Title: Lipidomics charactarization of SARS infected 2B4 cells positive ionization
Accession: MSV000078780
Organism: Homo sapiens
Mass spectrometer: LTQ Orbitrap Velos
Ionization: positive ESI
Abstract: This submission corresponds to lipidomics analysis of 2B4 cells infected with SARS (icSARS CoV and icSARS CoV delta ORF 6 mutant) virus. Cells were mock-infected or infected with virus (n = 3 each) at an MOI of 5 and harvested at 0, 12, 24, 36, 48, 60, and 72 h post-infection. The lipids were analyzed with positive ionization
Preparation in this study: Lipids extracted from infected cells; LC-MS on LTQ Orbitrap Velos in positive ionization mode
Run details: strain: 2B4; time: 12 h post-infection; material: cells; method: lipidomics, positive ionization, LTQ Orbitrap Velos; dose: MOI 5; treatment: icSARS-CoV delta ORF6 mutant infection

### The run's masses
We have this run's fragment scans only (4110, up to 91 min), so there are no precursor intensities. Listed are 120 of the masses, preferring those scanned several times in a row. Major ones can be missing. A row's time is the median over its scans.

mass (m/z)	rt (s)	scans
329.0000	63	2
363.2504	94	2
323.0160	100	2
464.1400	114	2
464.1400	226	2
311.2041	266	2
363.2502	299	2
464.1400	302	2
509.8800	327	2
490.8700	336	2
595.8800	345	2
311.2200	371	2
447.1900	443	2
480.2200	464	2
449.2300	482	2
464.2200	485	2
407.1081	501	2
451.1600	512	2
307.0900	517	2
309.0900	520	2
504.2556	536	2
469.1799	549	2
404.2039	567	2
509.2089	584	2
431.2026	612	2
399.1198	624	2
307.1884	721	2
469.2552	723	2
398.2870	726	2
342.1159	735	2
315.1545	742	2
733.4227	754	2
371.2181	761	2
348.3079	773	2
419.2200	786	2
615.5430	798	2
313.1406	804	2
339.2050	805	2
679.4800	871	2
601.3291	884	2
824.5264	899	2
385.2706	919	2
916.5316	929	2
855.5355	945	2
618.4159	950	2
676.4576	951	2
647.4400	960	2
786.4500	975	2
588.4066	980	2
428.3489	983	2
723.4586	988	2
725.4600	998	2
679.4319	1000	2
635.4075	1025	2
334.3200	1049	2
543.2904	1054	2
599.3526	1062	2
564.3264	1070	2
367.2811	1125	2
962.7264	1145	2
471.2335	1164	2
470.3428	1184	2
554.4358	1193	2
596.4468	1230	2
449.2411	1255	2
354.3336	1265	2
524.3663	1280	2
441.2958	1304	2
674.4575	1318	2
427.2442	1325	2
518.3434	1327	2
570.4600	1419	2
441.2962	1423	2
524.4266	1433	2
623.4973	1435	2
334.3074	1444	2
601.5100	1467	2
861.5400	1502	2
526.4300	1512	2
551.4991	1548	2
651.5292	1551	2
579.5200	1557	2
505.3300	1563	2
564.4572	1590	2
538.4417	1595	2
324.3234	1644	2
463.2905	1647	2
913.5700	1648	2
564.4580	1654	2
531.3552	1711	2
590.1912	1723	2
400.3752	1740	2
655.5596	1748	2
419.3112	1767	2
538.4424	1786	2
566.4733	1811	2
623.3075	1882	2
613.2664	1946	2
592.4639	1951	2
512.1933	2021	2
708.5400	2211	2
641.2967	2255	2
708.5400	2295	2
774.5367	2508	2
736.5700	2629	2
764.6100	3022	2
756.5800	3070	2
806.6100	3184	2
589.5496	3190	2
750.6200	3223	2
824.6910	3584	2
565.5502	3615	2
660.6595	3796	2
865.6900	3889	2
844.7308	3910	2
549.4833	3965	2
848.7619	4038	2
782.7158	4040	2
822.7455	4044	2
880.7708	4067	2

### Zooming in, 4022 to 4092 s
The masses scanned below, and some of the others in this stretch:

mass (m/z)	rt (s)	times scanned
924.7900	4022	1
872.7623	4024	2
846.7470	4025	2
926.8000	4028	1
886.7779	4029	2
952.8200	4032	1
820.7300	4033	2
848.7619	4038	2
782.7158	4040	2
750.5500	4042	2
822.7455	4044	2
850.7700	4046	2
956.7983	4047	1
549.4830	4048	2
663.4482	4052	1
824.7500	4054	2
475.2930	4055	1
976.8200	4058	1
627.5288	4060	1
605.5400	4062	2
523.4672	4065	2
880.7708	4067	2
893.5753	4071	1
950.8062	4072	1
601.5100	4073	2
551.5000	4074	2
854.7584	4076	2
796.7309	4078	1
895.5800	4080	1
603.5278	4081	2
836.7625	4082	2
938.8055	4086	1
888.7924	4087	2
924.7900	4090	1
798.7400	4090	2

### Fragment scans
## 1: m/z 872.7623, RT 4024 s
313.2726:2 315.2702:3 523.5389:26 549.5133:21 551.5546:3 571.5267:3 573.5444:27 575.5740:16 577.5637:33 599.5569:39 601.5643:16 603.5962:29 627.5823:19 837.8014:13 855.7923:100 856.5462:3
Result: Best ion formula, uncertain: C55H102NO6+.

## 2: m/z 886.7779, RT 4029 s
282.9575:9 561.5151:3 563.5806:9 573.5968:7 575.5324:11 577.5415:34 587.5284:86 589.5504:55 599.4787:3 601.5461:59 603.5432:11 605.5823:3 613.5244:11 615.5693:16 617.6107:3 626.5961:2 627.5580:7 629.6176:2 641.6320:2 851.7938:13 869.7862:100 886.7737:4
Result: Best ion formula, uncertain: C56H104NO6+. A better scan would help confirm this.

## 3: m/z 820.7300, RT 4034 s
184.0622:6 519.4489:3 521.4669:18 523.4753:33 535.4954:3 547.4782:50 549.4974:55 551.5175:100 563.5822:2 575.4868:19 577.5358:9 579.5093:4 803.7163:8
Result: Best ion formula, uncertain: C51H98NO6+.

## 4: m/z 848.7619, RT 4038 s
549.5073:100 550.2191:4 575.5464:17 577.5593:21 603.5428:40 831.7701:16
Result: Composition C53H102NO6+; not identified further. Likely class: Glycerolipids. A better scan would help confirm this.

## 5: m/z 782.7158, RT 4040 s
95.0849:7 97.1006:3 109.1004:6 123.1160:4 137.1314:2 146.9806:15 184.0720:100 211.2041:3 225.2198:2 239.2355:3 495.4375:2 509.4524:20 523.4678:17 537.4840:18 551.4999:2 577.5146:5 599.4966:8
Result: TG 45:0, C48H92O6, [M+NH4]+ (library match). Compound class: triacylglycerol.
Peak assignments: 537.4840 C34H65O4+ | 523.4678 C33H63O4+ | 509.4524 C32H61O4+ | 211.2041 C14H27O+ | 137.1314 C10H17+ | 123.1160 C9H15+ | 109.1004 C8H13+ | 97.1006 C7H13+ | 95.0849 C7H11+

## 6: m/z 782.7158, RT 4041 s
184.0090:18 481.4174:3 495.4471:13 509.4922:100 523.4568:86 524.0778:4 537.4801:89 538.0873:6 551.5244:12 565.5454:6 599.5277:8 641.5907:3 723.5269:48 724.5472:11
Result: Composition C48H96NO6+; not identified further.

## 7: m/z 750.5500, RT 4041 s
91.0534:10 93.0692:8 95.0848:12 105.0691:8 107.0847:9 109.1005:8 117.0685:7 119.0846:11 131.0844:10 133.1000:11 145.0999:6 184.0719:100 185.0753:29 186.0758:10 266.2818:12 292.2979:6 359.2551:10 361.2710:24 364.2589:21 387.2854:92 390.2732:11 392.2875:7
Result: Fragments with one fitting formula: 145.0999 C11H13+, 133.1000 C10H13+, 131.0844 C10H11+, 119.0846 C9H11+, 117.0685 C9H9+, 109.1005 C8H13+, 107.0847 C8H11+, 105.0691 C8H9+, 95.0848 C7H11+, 93.0692 C7H9+, 91.0534 C7H7+.

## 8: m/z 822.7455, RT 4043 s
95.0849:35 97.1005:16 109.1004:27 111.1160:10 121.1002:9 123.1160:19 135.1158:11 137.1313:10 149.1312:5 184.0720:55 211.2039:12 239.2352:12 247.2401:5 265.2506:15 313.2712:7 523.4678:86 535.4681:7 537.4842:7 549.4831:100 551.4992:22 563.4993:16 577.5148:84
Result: Level 3: TG 48:1 | C51H96O6 | [M+NH4]+.
Peak assignments: 577.5148 C37H69O4+ | 563.4993 C36H67O4+ | 551.4992 C35H67O4+ | 549.4831 C35H65O4+ | 537.4842 C34H65O4+ | 535.4681 C34H63O4+ | 523.4678 C33H63O4+ | 313.2712 C19H37O3+ | 265.2506 C18H33O+ | 247.2401 C18H31+ | 239.2352 C16H31O+ | 211.2039 C14H27O+ | 149.1312 C11H17+ | 137.1313 C10H17+ | 135.1158 C10H15+ | 123.1160 C9H15+ | 121.1002 C9H13+ | 111.1160 C8H15+ | 109.1004 C8H13+ | 97.1005 C7H13+ | 95.0849 C7H11+

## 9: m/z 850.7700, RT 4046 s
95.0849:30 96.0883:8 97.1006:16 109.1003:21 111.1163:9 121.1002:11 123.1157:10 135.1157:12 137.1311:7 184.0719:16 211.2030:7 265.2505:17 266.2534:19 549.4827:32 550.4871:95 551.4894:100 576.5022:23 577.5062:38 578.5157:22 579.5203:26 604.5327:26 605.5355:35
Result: Best ion formula, uncertain: C53H102NO6+. Likely class: Glycerolipids. What was isolated is the M+2 isotope of that ion.

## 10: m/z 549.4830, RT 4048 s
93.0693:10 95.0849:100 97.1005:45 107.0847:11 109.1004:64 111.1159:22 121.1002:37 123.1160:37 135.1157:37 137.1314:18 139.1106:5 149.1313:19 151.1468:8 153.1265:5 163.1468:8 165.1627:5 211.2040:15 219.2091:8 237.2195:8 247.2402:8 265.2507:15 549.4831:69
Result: C35H65O4+; most likely C35H66O5 as [M+H-H2O]+. No structure assigned. Likely class: Glycerolipids.
Peak assignments: 549.4831 C35H65O4+ precursor | 265.2507 C18H33O+ | 247.2402 C18H31+ | 237.2195 C16H29O+ | 219.2091 C16H27+ | 211.2040 C14H27O+ | 165.1627 C12H21+ | 163.1468 C12H19+ | 153.1265 C10H17O+ | 151.1468 C11H19+ | 149.1313 C11H17+ | 139.1106 C9H15O+ | 137.1314 C10H17+ | 135.1157 C10H15+ | 123.1160 C9H15+ | 121.1002 C9H13+ | 111.1159 C8H15+ | 109.1004 C8H13+ | 107.0847 C8H11+ | 97.1005 C7H13+ | 95.0849 C7H11+ | 93.0693 C7H9+

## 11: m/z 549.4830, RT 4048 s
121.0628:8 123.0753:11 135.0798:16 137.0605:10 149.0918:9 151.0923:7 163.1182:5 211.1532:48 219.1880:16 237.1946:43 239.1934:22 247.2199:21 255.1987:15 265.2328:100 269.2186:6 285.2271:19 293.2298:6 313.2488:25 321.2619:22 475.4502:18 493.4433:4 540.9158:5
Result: Composition C35H65O4+; not identified further. A better scan would help confirm this.

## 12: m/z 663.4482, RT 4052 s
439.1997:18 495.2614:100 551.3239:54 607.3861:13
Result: Likely Tris(2,4-di-tert-butylphenyl)phosphate, CC(C)(C)c1ccc(OP(=O)(Oc2ccc(C(C)(C)C)cc2C(C)(C)C)Oc2ccc(C(C)(C)C)cc2C(C)(C)C)c(C(C)(C)C)c1 or a close isomer (C42H63O4P, [M+H]+). Likely class: Organic phosphoric acids and derivatives.
Structure candidates for C42H63O4P [M+H]+, most likely first: Tris(2,4-di-tert-butylphenyl)phosphate, CC(C)(C)c1ccc(OP(=O)(Oc2ccc(C(C)(C)C)cc2C(C)(C)C)Oc2ccc(C(C)(C)C)cc2C(C)(C)C)c(C(C)(C)C)c1 (43%) | tris(3,5-ditert-butylphenyl) phosphate, CC(C)(C)c1cc(OP(=O)(Oc2cc(C(C)(C)C)cc(C(C)(C)C)c2)Oc2cc(C(C)(C)C)cc(C(C)(C)C)c2)cc(C(C)(C)C)c1 (4%) | none of these (53%)
Peak assignments: 607.3861 C38H56O4P+ | 551.3239 C34H48O4P+ | 495.2614 C30H40O4P+ | 439.1997 C26H32O4P+

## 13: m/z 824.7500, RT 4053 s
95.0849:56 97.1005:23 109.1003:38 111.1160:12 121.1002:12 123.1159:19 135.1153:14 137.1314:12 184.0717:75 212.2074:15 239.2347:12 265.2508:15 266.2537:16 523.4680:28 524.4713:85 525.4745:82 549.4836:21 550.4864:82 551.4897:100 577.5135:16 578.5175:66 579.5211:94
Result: Fragments with one fitting formula: 137.1314 C10H17+, 135.1153 C10H15+, 123.1159 C9H15+, 121.1002 C9H13+, 111.1160 C8H15+, 109.1003 C8H13+, 97.1005 C7H13+, 95.0849 C7H11+.

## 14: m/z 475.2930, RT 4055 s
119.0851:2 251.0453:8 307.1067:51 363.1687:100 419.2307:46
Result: C28H44O4P+; most likely C28H43O4P as [M+H]+. No structure assigned. Likely class: Organic phosphoric acids and derivatives.
Structure candidates for C28H43O4P [M+H]+, most likely first: bis(2,4-ditert-butylphenyl) hydrogen phosphate, CC(C)(C)c1ccc(OP(=O)(O)Oc2ccc(C(C)(C)C)cc2C(C)(C)C)c(C(C)(C)C)c1 (35%) | none of these (65%)
Peak assignments: 419.2307 C24H36O4P+ | 363.1687 C20H28O4P+ | 307.1067 C16H20O4P+ | 251.0453 C12H12O4P+

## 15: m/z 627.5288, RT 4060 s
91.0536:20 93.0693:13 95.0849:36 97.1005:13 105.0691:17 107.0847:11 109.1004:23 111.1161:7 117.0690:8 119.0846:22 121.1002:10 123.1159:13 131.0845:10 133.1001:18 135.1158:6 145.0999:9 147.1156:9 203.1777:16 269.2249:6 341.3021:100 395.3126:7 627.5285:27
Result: C41H71O4+; most likely C41H72O5 as [M+H-H2O]+. No structure assigned. Likely class: Glycerolipids.
Peak assignments: 627.5285 C41H71O4+ precursor | 395.3126 C24H43O4+ | 341.3021 C21H41O3+ | 269.2249 C20H29+ | 203.1777 C15H23+ | 147.1156 C11H15+ | 145.0999 C11H13+ | 135.1158 C10H15+ | 133.1001 C10H13+ | 131.0845 C10H11+ | 123.1159 C9H15+ | 121.1002 C9H13+ | 119.0846 C9H11+ | 117.0690 C9H9+ | 111.1161 C8H15+ | 109.1004 C8H13+ | 107.0847 C8H11+ | 105.0691 C8H9+ | 97.1005 C7H13+ | 95.0849 C7H11+ | 93.0693 C7H9+ | 91.0536 C7H7+

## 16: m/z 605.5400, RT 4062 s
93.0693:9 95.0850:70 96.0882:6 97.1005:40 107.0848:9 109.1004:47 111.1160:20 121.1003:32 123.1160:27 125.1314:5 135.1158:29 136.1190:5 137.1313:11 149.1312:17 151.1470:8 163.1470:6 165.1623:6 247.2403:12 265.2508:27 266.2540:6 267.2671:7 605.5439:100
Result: Fragments with one fitting formula: 165.1623 C12H21+, 163.1470 C12H19+, 151.1470 C11H19+, 149.1312 C11H17+, 137.1313 C10H17+, 135.1158 C10H15+, 125.1314 C9H17+, 123.1160 C9H15+, 121.1003 C9H13+, 111.1160 C8H15+, 109.1004 C8H13+, 107.0848 C8H11+, 97.1005 C7H13+, 95.0850 C7H11+, 93.0693 C7H9+. Ranked ion formulas (unconfirmed): C34H73N2O6+ 0.32.

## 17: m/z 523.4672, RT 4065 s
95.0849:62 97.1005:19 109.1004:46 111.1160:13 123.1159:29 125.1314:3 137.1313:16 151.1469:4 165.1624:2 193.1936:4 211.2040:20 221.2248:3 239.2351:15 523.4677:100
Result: Composition C33H63O4+; not identified further. Likely class: Glycerolipids.
Peak assignments: 523.4677 C33H63O4+ precursor | 239.2351 C16H31O+ | 221.2248 C16H29+ | 211.2040 C14H27O+ | 193.1936 C14H25+ | 151.1469 C11H19+ | 137.1313 C10H17+ | 125.1314 C9H17+ | 123.1159 C9H15+ | 111.1160 C8H15+ | 109.1004 C8H13+ | 97.1005 C7H13+ | 95.0849 C7H11+

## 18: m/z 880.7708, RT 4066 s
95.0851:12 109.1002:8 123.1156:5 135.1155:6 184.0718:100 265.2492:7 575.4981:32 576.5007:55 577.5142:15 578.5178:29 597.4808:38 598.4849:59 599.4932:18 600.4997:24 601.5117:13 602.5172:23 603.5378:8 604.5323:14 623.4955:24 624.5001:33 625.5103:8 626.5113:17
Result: Fragments with one fitting formula: 135.1155 C10H15+, 109.1002 C8H13+, 95.0851 C7H11+.

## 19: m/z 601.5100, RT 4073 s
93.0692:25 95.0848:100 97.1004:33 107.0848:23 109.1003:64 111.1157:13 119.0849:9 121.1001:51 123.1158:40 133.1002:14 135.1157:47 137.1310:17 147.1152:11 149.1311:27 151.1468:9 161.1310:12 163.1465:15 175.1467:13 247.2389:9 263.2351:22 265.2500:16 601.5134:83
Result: Ranked ion formulas (unconfirmed): C34H69N2O6+ 0.74. Assuming C34H69N2O6+: assigned ions: 265.2500 C18H33O+, 263.2351 C18H31O+, 247.2389 C18H31+, 175.1467 C13H19+, 163.1465 C12H19+, 161.1310 C12H17+, 151.1468 C11H19+, 149.1311 C11H17+, 147.1152 C11H15+, 137.1310 C10H17+, 135.1157 C10H15+, 133.1002 C10H13+, 123.1158 C9H15+, 121.1001 C9H13+, 119.0849 C9H11+, 111.1157 C8H15+, 109.1003 C8H13+, 107.0848 C8H11+, 97.1004 C7H13+, 95.0848 C7H11+, 93.0692 C7H9+.

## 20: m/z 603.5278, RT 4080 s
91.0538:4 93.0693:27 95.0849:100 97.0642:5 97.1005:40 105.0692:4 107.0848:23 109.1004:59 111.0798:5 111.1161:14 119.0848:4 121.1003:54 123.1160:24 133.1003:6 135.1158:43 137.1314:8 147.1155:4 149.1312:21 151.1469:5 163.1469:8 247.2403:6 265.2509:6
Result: Composition C39H71O4+; not identified further. Likely class: Glycerolipids.
Peak assignments: 265.2509 C18H33O+ | 247.2403 C18H31+ | 163.1469 C12H19+ | 151.1469 C11H19+ | 149.1312 C11H17+ | 147.1155 C11H15+ | 137.1314 C10H17+ | 135.1158 C10H15+ | 133.1003 C10H13+ | 123.1160 C9H15+ | 121.1003 C9H13+ | 111.1161 C8H15+ | 111.0798 C7H11O+ | 109.1004 C8H13+ | 107.0848 C8H11+ | 105.0692 C8H9+ | 97.1005 C7H13+ | 97.0642 C6H9O+ | 95.0849 C7H11+ | 93.0693 C7H9+

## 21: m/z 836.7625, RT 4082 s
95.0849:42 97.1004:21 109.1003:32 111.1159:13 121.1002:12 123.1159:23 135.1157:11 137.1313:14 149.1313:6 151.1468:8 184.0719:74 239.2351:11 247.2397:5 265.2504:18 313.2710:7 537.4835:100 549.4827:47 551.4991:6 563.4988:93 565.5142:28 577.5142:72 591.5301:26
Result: Level 3: TG 49:1 | C52H98O6 | [M+NH4]+. Sum composition; the individual chains are not resolved.
Peak assignments: 591.5301 C38H71O4+ | 577.5142 C37H69O4+ | 565.5142 C36H69O4+ | 563.4988 C36H67O4+ | 551.4991 C35H67O4+ | 549.4827 C35H65O4+ | 537.4835 C34H65O4+ | 313.2710 C19H37O3+ | 265.2504 C18H33O+ | 247.2397 C18H31+ | 239.2351 C16H31O+ | 151.1468 C11H19+ | 149.1313 C11H17+ | 137.1313 C10H17+ | 135.1157 C10H15+ | 123.1159 C9H15+ | 121.1002 C9H13+ | 111.1159 C8H15+ | 109.1003 C8H13+ | 97.1004 C7H13+ | 95.0849 C7H11+

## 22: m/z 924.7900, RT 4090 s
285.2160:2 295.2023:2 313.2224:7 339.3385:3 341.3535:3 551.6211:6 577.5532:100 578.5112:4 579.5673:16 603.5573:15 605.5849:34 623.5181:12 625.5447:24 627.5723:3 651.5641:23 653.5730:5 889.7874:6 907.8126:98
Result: Composition C59H106NO6+; not identified further. Likely class: Glycerolipids.
Peak assignments: 651.5641 C44H75O3+ | 623.5181 C38H71O6+ | 579.5673 C38H75O3+ | 577.5532 C38H73O3+

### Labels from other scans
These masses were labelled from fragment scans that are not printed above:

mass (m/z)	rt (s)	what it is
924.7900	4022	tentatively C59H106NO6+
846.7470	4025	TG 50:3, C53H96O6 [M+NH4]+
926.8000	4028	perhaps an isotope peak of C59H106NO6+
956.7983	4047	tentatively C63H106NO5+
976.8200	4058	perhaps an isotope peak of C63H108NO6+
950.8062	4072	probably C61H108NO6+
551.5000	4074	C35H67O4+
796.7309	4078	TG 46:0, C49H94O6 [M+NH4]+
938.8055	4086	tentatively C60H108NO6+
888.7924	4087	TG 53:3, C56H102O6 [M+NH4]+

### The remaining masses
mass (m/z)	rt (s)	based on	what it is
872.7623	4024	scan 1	tentatively C55H102NO6+
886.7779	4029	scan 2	tentatively C56H104NO6+
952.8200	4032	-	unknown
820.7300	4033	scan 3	tentatively C51H98NO6+
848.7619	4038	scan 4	probably C53H102NO6+
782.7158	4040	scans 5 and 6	putatively TG 45:0, C48H92O6 [M+NH4]+
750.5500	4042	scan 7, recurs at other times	unknown (perhaps background, or a peak's tail)
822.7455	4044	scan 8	TG 48:1, C51H96O6 [M+NH4]+
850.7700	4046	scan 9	perhaps an isotope peak of C53H102NO6+
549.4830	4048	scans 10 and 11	probably C35H66O5 [M+H-H2O]+
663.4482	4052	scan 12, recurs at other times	likely Tris(2,4-di-tert-butylphenyl)phosphate or an isomer, C42H63O4P [M+H]+, usually a lab contaminant (perhaps background, or a peak's tail)
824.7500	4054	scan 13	unknown
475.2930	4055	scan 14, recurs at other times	probably C28H43O4P [M+H]+ (perhaps background, or a peak's tail)
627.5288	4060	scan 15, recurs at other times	probably C41H72O5 [M+H-H2O]+ (perhaps background, or a peak's tail)
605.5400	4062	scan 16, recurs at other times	unknown (perhaps background, or a peak's tail)
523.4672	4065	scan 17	C33H63O4+
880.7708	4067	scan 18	unknown
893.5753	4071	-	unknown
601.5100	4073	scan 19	unknown
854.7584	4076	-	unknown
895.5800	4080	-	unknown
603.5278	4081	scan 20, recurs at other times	C39H71O4+ (perhaps background, or a peak's tail)
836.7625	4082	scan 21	TG 49:1, C52H98O6 [M+NH4]+
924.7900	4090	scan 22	C59H106NO6+
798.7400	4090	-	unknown